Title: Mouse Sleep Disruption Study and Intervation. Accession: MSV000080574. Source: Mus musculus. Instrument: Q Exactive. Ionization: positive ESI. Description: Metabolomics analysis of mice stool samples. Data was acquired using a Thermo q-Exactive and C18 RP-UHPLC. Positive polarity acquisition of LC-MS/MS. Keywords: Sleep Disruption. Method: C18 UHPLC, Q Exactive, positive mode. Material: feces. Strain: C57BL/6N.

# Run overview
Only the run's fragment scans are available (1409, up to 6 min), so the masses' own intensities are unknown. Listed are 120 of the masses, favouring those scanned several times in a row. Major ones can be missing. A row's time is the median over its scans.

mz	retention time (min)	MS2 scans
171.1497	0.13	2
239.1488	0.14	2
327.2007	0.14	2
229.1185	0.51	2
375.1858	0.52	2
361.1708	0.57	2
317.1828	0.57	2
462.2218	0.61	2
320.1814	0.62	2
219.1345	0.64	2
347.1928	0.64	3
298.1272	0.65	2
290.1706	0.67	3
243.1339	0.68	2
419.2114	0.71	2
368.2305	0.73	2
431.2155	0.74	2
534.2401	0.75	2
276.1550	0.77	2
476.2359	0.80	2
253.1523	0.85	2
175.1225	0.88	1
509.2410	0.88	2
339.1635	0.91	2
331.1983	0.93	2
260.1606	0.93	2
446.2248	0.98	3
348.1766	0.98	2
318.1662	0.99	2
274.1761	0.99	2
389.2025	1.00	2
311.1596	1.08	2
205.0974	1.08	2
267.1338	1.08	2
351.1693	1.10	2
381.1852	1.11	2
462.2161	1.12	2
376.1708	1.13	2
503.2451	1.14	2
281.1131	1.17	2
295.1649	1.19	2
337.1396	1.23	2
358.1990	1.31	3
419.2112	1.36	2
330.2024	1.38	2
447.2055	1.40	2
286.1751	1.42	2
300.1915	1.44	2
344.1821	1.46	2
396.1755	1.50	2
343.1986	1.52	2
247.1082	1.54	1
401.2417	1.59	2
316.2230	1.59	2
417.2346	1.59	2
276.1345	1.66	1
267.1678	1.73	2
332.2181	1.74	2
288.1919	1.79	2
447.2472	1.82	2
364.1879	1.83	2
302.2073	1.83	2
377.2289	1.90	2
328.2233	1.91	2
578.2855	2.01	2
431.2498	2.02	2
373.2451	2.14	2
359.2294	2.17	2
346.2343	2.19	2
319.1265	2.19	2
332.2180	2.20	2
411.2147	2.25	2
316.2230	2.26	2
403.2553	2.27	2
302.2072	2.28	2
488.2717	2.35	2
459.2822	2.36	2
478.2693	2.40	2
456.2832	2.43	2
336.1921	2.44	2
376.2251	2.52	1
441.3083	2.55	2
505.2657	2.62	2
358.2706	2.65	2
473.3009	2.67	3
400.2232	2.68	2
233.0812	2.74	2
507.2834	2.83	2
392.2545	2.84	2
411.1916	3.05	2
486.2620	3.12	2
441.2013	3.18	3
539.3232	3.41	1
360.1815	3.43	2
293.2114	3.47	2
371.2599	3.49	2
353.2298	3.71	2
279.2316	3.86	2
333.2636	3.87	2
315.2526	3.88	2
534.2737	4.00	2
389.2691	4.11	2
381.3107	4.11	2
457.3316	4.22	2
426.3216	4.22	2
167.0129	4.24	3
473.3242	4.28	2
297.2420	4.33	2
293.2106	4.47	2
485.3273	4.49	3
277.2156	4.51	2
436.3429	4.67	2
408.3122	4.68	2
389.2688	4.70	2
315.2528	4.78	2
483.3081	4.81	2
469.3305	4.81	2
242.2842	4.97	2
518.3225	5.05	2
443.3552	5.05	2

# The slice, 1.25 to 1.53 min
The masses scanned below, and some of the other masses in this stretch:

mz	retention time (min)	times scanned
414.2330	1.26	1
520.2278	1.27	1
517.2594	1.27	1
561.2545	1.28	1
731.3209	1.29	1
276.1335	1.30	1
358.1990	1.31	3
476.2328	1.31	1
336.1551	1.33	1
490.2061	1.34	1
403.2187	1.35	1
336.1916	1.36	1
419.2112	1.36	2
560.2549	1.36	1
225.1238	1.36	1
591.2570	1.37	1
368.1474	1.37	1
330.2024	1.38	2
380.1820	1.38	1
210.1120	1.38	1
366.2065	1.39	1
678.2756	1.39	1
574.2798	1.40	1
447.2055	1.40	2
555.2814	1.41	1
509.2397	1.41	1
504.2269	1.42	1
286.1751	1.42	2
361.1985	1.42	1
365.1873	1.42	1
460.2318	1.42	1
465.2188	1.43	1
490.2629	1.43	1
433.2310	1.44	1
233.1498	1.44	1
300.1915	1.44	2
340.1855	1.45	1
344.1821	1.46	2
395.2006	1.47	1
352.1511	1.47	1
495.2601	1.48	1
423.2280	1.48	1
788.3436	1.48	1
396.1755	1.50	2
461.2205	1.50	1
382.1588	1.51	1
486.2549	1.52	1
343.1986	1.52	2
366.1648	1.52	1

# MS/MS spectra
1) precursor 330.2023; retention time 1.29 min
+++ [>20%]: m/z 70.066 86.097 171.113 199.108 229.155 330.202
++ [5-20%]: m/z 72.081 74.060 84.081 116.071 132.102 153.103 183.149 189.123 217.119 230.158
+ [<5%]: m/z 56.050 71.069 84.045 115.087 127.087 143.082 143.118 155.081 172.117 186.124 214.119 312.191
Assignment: Likely formula C15H27N3O5 ([M+H]+, ion C15H28N3O5+).
Candidates for C15H27N3O5 [M+H]+, with the chance of each: Thr-Pro-Ile, CCC(C)C(NC(=O)C1CCCN1C(=O)C(N)C(C)O)C(=O)O: 0.14; Thr-Pro-Leu, CC(C)CC(NC(=O)C1CCCN1C(=O)C(N)C(C)O)C(=O)O: 0.04; other: 0.82
Peak formulas, by exact mass: 330.202 = C15H28N3O5+ precursor; 229.155 = C11H21N2O3+; 217.119 = C9H17N2O4+; 199.108 = C9H15N2O3+; 189.123 = C8H17N2O3+; 186.124 = C8H16N3O2+; 183.149 = C10H19N2O+; 171.113 = C8H15N2O2+; 155.081 = C7H11N2O2+; 153.103 = C8H13N2O+; 132.102 = C6H14NO2+; 127.087 = C6H11N2O+; 116.071 = C5H10NO2+; 86.097 = C5H12N+; 84.081 = C5H10N+; 74.060 = C3H8NO+; 72.081 = C4H10N+; 70.066 = C4H8N+

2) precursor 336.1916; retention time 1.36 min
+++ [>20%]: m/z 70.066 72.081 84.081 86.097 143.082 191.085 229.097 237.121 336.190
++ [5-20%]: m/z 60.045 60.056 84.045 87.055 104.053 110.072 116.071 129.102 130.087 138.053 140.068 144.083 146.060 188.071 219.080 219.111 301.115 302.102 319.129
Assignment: Best ion formula, uncertain: C17H26N3O4+. This spectrum alone may not be enough to confirm it.
Candidates for C17H25N3O4 [M+H]+, with the chance of each: Val-Ala-Phe, CC(NC(=O)C(N)C(C)C)C(=O)NC(Cc1ccccc1)C(=O)O: 0.16; Ala-Val-Phe, CC(N)C(=O)NC(C(=O)NC(Cc1ccccc1)C(=O)O)C(C)C: 0.05; other: 0.79
Peak formulas, by exact mass: 336.190 = C17H26N3O4+ precursor; 191.085 = C15H11+; 188.071 = C11H10NO2+; 146.060 = C9H8NO+; 143.082 = C6H11N2O2+; 130.087 = C6H12NO2+; 129.102 = C6H13N2O+; 116.071 = C5H10NO2+; 110.072 = C5H8N3+; 87.055 = C3H7N2O+; 86.097 = C5H12N+; 84.081 = C5H10N+; 84.045 = C4H6NO+; 72.081 = C4H10N+; 70.066 = C4H8N+; 60.045 = C2H6NO+

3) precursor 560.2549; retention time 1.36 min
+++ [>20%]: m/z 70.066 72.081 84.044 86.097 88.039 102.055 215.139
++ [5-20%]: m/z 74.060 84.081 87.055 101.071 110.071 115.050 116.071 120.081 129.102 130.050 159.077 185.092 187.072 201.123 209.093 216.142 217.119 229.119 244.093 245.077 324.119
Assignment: Best ion formula, uncertain: C23H38N5O11+.
Peak formulas, by exact mass: 324.119 = C14H18N3O6+; 245.077 = C9H13N2O6+; 244.093 = C9H14N3O5+; 229.119 = C10H17N2O4+; 217.119 = C9H17N2O4+; 215.139 = C10H19N2O3+; 209.093 = C10H13N2O3+; 201.123 = C9H17N2O3+; 187.072 = C7H11N2O4+; 185.092 = C8H13N2O3+; 159.077 = C6H11N2O3+; 130.050 = C5H8NO3+; 129.102 = C6H13N2O+; 116.071 = C5H10NO2+; 115.050 = C4H7N2O2+; 110.071 = C5H8N3+; 102.055 = C4H8NO2+; 101.071 = C4H9N2O+; 88.039 = C3H6NO2+; 87.055 = C3H7N2O+; 86.097 = C5H12N+; 84.081 = C5H10N+; 84.044 = C4H6NO+; 74.060 = C3H8NO+; 72.081 = C4H10N+; 70.066 = C4H8N+

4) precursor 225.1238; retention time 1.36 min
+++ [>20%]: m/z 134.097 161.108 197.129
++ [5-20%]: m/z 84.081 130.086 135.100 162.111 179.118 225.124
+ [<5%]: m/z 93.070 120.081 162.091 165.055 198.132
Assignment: Likely formula C11H16N2O3 ([M+H]+, ion C11H17N2O3+). Class: Carboxylic acids and derivatives.
Candidates for C11H16N2O3 [M+H]+, with the chance of each: 2-amino-6-(2-formylpyrrol-1-yl)hexanoic acid, NC(CCCCn1cccc1C=O)C(=O)O: 0.20; O=CNC(CCCCn1cccc1)C(=O)O (in silico): 0.05; other: 0.75
Peak formulas, by exact mass: 225.124 = C11H17N2O3+ precursor; 197.129 = C10H17N2O2+ loss of CO; 179.118 = C10H15N2O+ loss of CH2O2; 165.055 = C9H9O3+ loss of C2H8N2; 161.108 = C10H13N2+ loss of CH2O2 + H2O; 134.097 = C9H12N+ loss of C2H5NO3; 130.086 = C6H12NO2+ loss of C5H5NO; 84.081 = C5H10N+

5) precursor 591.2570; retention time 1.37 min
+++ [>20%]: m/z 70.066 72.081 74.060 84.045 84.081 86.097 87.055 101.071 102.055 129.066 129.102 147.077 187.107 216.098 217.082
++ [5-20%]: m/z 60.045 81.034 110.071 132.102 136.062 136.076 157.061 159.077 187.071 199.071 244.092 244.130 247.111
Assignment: Small ions: 102.055 C4H8NO2+, 101.071 C4H9N2O+, 87.055 C3H7N2O+, 86.097 C5H12N+, 84.081 C5H10N+, 84.045 C4H6NO+, 74.060 C3H8NO+, 72.081 C4H10N+, 70.066 C4H8N+, 60.045 C2H6NO+. No confident formula. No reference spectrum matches.

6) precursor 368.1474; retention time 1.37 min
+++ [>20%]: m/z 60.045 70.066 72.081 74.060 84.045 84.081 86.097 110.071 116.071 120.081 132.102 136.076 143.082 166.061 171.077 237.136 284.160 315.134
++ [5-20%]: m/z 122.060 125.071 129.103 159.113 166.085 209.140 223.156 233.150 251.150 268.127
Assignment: Best ion formula, uncertain: C19H23NNaO5+.
Candidates for C19H23NO5 [M+Na]+, with the chance of each: Semorphone, COCCN1CCC23c4c5ccc(O)c4OC2C(=O)CCC3(O)C1C5: 0.46; other: 0.54
Peak formulas, by exact mass: 284.160 = C16H23NNaO2+ loss of C3O3; 237.136 = C13H19NO3+•; 223.156 = C13H21NO2+•; 209.140 = C12H19NO2+•; 166.085 = C7H13NNaO2+; 136.076 = C8H10NO+; 132.102 = C6H14NO2+; 122.060 = C7H8NO+; 116.071 = C5H10NO2+; 86.097 = C5H12N+; 84.081 = C5H10N+; 84.045 = C4H6NO+; 74.060 = C3H8NO+; 72.081 = C4H10N+; 70.066 = C4H8N+; 60.045 = C2H6NO+

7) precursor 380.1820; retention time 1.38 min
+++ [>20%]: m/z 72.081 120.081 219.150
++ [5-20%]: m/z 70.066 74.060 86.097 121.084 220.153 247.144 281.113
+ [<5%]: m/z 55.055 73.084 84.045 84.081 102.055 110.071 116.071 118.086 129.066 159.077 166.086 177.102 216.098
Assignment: [M+H]+ of C18H25N3O6; a weak lead is Val-Phe-Asp, CC(C)C(N)C(=O)NC(Cc1ccccc1)C(=O)NC(CC(=O)O)C(=O)O or something close to it.
Peak formulas, by exact mass: 281.113 = C13H17N2O5+ loss of C5H9NO; 247.144 = C14H19N2O2+; 219.150 = C13H19N2O+; 216.098 = C8H14N3O4+; 86.097 = C5H12N+; 84.081 = C5H10N+; 84.045 = C4H6NO+; 74.060 = C3H8NO+; 72.081 = C4H10N+; 70.066 = C4H8N+

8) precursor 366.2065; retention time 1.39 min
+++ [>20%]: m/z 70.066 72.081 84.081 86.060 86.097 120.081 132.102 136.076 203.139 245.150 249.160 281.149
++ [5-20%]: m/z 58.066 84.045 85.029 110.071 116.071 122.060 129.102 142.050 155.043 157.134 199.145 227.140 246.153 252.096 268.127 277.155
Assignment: Best ion formula, uncertain: C15H32N3O5S+. This ion alone may not settle the call.
Peak formulas, by exact mass: 249.160 = C14H21N2O2+; 245.150 = C11H21N2O4+; 227.140 = C11H19N2O3+; 203.139 = C9H19N2O3+; 199.145 = C10H19N2O2+; 157.134 = C8H17N2O+; 142.050 = C6H8NO3+; 136.076 = C8H10NO+; 132.102 = C6H14NO2+; 129.102 = C6H13N2O+; 122.060 = C7H8NO+; 116.071 = C5H10NO2+; 110.071 = C5H8N3+; 86.097 = C5H12N+; 86.060 = C4H8NO+; 85.029 = C4H5O2+; 84.081 = C5H10N+; 84.045 = C4H6NO+; 72.081 = C4H10N+; 70.066 = C4H8N+; 58.066 = C3H8N+

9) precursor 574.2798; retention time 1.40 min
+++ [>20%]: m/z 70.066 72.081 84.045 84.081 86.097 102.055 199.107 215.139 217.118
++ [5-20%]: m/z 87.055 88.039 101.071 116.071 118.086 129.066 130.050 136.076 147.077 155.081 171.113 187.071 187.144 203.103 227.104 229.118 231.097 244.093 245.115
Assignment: Small ions: 130.050 C5H8NO3+, 129.066 C5H9N2O2+, 118.086 C5H12NO2+, 116.071 C5H10NO2+, 102.055 C4H8NO2+, 101.071 C4H9N2O+, 88.039 C3H6NO2+, 87.055 C3H7N2O+, 86.097 C5H12N+, 84.081 C5H10N+, 84.045 C4H6NO+, 72.081 C4H10N+, 70.066 C4H8N+. No confident formula. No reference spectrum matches.

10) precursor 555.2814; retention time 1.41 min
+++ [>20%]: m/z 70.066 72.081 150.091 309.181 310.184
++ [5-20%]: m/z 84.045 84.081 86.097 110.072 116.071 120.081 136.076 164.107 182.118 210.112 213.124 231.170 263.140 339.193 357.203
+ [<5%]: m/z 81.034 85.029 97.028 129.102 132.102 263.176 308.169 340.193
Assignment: Small ions: 116.071 C5H10NO2+, 86.097 C5H12N+, 84.081 C5H10N+, 84.045 C4H6NO+, 72.081 C4H10N+, 70.066 C4H8N+. No confident formula. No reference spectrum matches.

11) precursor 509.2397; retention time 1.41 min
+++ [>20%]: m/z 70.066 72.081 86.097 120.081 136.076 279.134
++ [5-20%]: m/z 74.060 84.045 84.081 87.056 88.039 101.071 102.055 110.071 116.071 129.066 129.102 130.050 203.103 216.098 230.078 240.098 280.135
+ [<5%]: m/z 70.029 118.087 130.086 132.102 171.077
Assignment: Best ion formula, uncertain: C27H33N4O6+.
Peak formulas, by exact mass: 279.134 = C14H19N2O4+; 240.098 = C10H14N3O4+; 230.078 = C8H12N3O5+; 216.098 = C8H14N3O4+; 203.103 = C8H15N2O4+; 136.076 = C8H10NO+; 130.050 = C5H8NO3+; 129.102 = C6H13N2O+; 129.066 = C5H9N2O2+; 116.071 = C5H10NO2+; 110.071 = C5H8N3+; 102.055 = C4H8NO2+; 101.071 = C4H9N2O+; 88.039 = C3H6NO2+; 87.056 = C3H7N2O+; 86.097 = C5H12N+; 84.081 = C5H10N+; 84.045 = C4H6NO+; 74.060 = C3H8NO+; 72.081 = C4H10N+; 70.066 = C4H8N+

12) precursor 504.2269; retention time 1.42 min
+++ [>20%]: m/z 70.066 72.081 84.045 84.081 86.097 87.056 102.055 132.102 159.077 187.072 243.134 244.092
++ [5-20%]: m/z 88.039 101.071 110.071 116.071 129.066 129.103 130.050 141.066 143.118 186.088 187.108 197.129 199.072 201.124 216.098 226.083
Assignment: Likely formula C20H33N5O10 ([M+H]+, ion C20H34N5O10+).
Peak formulas, by exact mass: 244.092 = C9H14N3O5+; 243.134 = C11H19N2O4+; 226.083 = C9H12N3O4+; 216.098 = C8H14N3O4+; 201.124 = C9H17N2O3+; 199.072 = C8H11N2O4+; 197.129 = C10H17N2O2+; 187.108 = C8H15N2O3+; 187.072 = C7H11N2O4+; 186.088 = C7H12N3O3+; 159.077 = C6H11N2O3+; 143.118 = C7H15N2O+; 141.066 = C6H9N2O2+; 132.102 = C6H14NO2+; 130.050 = C5H8NO3+; 129.103 = C6H13N2O+; 129.066 = C5H9N2O2+; 116.071 = C5H10NO2+; 110.071 = C5H8N3+; 102.055 = C4H8NO2+; 101.071 = C4H9N2O+; 88.039 = C3H6NO2+; 87.056 = C3H7N2O+; 86.097 = C5H12N+; 84.081 = C5H10N+; 84.045 = C4H6NO+; 72.081 = C4H10N+; 70.066 = C4H8N+

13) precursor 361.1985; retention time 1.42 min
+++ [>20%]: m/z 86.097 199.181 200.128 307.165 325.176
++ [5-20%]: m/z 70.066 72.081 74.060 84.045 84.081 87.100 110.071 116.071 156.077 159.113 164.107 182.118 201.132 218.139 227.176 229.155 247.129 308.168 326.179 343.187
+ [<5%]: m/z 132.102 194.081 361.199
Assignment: Likely formula C16H28N2O7 ([M+H]+, ion C16H29N2O7+). Class: Carboxylic acids and derivatives.
Peak formulas, by exact mass: 361.199 = C16H29N2O7+ precursor; 343.187 = C16H27N2O6+ loss of H2O; 325.176 = C16H25N2O5+ loss of 2 H2O; 307.165 = C16H23N2O4+ loss of 3 H2O; 247.129 = C10H19N2O5+; 229.155 = C11H21N2O3+; 227.176 = C12H23N2O2+; 218.139 = C10H20NO4+; 200.128 = C10H18NO3+; 199.181 = C11H23N2O+; 194.081 = C10H12NO3+; 182.118 = C10H16NO2+; 164.107 = C10H14NO+; 159.113 = C7H15N2O2+; 132.102 = C6H14NO2+; 116.071 = C5H10NO2+; 86.097 = C5H12N+; 84.081 = C5H10N+; 84.045 = C4H6NO+; 74.060 = C3H8NO+; 72.081 = C4H10N+; 70.066 = C4H8N+

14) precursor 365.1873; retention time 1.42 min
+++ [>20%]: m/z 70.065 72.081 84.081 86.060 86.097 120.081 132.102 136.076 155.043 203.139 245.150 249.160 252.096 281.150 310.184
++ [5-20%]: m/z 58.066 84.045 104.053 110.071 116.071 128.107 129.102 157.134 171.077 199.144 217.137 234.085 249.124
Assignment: Small ions: 157.134 C8H17N2O+, 116.071 C5H10NO2+, 86.097 C5H12N+, 86.060 C4H8NO+, 84.081 C5H10N+, 84.045 C4H6NO+, 72.081 C4H10N+, 70.065 C4H8N+, 58.066 C3H8N+. No confident formula. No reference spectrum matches.

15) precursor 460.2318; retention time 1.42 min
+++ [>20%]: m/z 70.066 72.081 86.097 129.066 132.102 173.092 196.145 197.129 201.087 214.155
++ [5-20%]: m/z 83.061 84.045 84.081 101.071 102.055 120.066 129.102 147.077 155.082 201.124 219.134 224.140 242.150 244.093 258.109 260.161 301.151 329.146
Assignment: Small ions: 147.077 C5H11N2O3+, 129.066 C5H9N2O2+, 102.055 C4H8NO2+, 101.071 C4H9N2O+, 86.097 C5H12N+, 84.081 C5H10N+, 84.045 C4H6NO+, 83.061 C4H7N2+, 72.081 C4H10N+, 70.066 C4H8N+. No confident formula. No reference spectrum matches.

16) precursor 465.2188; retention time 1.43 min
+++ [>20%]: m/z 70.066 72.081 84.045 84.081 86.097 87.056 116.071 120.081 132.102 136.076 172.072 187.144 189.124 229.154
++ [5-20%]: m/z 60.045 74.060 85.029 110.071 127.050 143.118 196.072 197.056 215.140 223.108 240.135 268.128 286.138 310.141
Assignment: Best ion formula, uncertain: C18H33N4O10+. This ion alone may not settle the call.
Peak formulas, by exact mass: 310.141 = C16H22O6+•; 268.128 = C12H18N3O4+; 240.135 = C11H18N3O3+; 229.154 = C11H21N2O3+; 223.108 = C11H15N2O3+; 215.140 = C10H19N2O3+; 197.056 = C8H9N2O4+; 196.072 = C8H10N3O3+; 189.124 = C8H17N2O3+; 187.144 = C9H19N2O2+; 172.072 = C6H10N3O3+; 143.118 = C7H15N2O+; 136.076 = C8H10NO+; 132.102 = C6H14NO2+; 127.050 = C5H7N2O2+; 116.071 = C5H10NO2+; 110.071 = C5H8N3+; 87.056 = C3H7N2O+; 86.097 = C5H12N+; 85.029 = C4H5O2+; 84.081 = C5H10N+; 84.045 = C4H6NO+; 74.060 = C3H8NO+; 72.081 = C4H10N+; 70.066 = C4H8N+; 60.045 = C2H6NO+

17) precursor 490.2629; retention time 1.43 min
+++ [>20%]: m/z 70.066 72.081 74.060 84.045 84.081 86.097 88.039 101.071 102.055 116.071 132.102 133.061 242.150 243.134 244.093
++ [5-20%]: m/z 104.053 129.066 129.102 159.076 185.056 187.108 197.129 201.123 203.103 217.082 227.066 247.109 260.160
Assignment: Small ions: 159.076 C6H11N2O3+, 129.066 C5H9N2O2+, 116.071 C5H10NO2+, 102.055 C4H8NO2+, 101.071 C4H9N2O+, 88.039 C3H6NO2+, 86.097 C5H12N+, 84.081 C5H10N+, 84.045 C4H6NO+, 74.060 C3H8NO+, 72.081 C4H10N+, 70.066 C4H8N+. No confident formula. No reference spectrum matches.

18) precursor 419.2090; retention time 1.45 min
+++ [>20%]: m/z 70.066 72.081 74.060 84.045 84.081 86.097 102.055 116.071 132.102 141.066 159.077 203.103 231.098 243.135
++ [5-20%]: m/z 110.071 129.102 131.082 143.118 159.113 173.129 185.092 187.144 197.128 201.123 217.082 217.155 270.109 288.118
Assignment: Small ions: 141.066 C6H9N2O2+, 116.071 C5H10NO2+, 102.055 C4H8NO2+, 86.097 C5H12N+, 84.081 C5H10N+, 84.045 C4H6NO+, 74.060 C3H8NO+, 72.081 C4H10N+, 70.066 C4H8N+. No confident formula. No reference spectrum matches.

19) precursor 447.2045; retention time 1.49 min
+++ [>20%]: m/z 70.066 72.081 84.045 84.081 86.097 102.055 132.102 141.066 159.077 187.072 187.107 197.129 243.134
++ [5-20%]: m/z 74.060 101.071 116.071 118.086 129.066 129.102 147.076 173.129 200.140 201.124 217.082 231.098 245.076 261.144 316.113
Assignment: Small ions: 147.076 C5H11N2O3+, 141.066 C6H9N2O2+, 129.066 C5H9N2O2+, 118.086 C5H12NO2+, 116.071 C5H10NO2+, 102.055 C4H8NO2+, 101.071 C4H9N2O+, 86.097 C5H12N+, 84.081 C5H10N+, 84.045 C4H6NO+, 74.060 C3H8NO+, 72.081 C4H10N+, 70.066 C4H8N+. No confident formula. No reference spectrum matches.

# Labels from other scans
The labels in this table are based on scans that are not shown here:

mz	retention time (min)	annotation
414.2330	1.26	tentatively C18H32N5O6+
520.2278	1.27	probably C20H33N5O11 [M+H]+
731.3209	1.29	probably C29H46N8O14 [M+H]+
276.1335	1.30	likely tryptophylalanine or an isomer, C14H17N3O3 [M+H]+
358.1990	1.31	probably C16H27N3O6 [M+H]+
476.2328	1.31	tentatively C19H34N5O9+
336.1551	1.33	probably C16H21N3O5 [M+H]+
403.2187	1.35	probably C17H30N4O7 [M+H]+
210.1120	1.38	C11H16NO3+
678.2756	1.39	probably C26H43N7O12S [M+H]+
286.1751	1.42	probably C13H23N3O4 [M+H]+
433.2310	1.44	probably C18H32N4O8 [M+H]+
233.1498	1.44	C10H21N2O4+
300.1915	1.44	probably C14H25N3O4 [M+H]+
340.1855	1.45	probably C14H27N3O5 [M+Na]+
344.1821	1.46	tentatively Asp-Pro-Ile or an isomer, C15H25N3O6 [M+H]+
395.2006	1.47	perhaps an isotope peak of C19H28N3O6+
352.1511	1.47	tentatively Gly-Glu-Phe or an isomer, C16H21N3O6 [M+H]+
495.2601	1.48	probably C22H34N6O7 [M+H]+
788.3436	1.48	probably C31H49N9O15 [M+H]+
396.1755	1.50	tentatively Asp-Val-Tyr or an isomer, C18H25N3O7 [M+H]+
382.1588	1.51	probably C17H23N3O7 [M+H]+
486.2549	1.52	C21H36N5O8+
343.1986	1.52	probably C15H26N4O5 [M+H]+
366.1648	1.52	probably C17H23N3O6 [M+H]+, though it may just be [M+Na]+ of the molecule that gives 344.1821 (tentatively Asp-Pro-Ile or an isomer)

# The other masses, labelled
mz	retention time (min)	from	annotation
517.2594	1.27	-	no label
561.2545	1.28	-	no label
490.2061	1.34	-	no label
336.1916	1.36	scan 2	tentatively C17H26N3O4+
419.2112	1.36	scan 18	no label
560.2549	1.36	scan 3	tentatively C23H38N5O11+
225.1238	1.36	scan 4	probably C11H16N2O3 [M+H]+
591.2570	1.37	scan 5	no label
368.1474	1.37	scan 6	tentatively C19H23NNaO5+
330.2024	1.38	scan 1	probably C15H27N3O5 [M+H]+
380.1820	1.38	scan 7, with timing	tentatively Val-Phe-Asp or an isomer, C18H25N3O6 [M+H]+, though it may just be [M+Na]+ of the molecule that gives 358.1990 (C16H27N3O6)
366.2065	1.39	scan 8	tentatively C15H32N3O5S+
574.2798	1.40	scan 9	no label
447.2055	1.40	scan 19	no label
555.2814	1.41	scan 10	no label
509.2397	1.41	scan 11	tentatively C27H33N4O6+
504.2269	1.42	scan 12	probably C20H33N5O10 [M+H]+
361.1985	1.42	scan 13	probably C16H28N2O7 [M+H]+
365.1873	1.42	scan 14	no label
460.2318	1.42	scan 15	no label
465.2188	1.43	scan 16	tentatively C18H33N4O10+
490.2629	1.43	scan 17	no label
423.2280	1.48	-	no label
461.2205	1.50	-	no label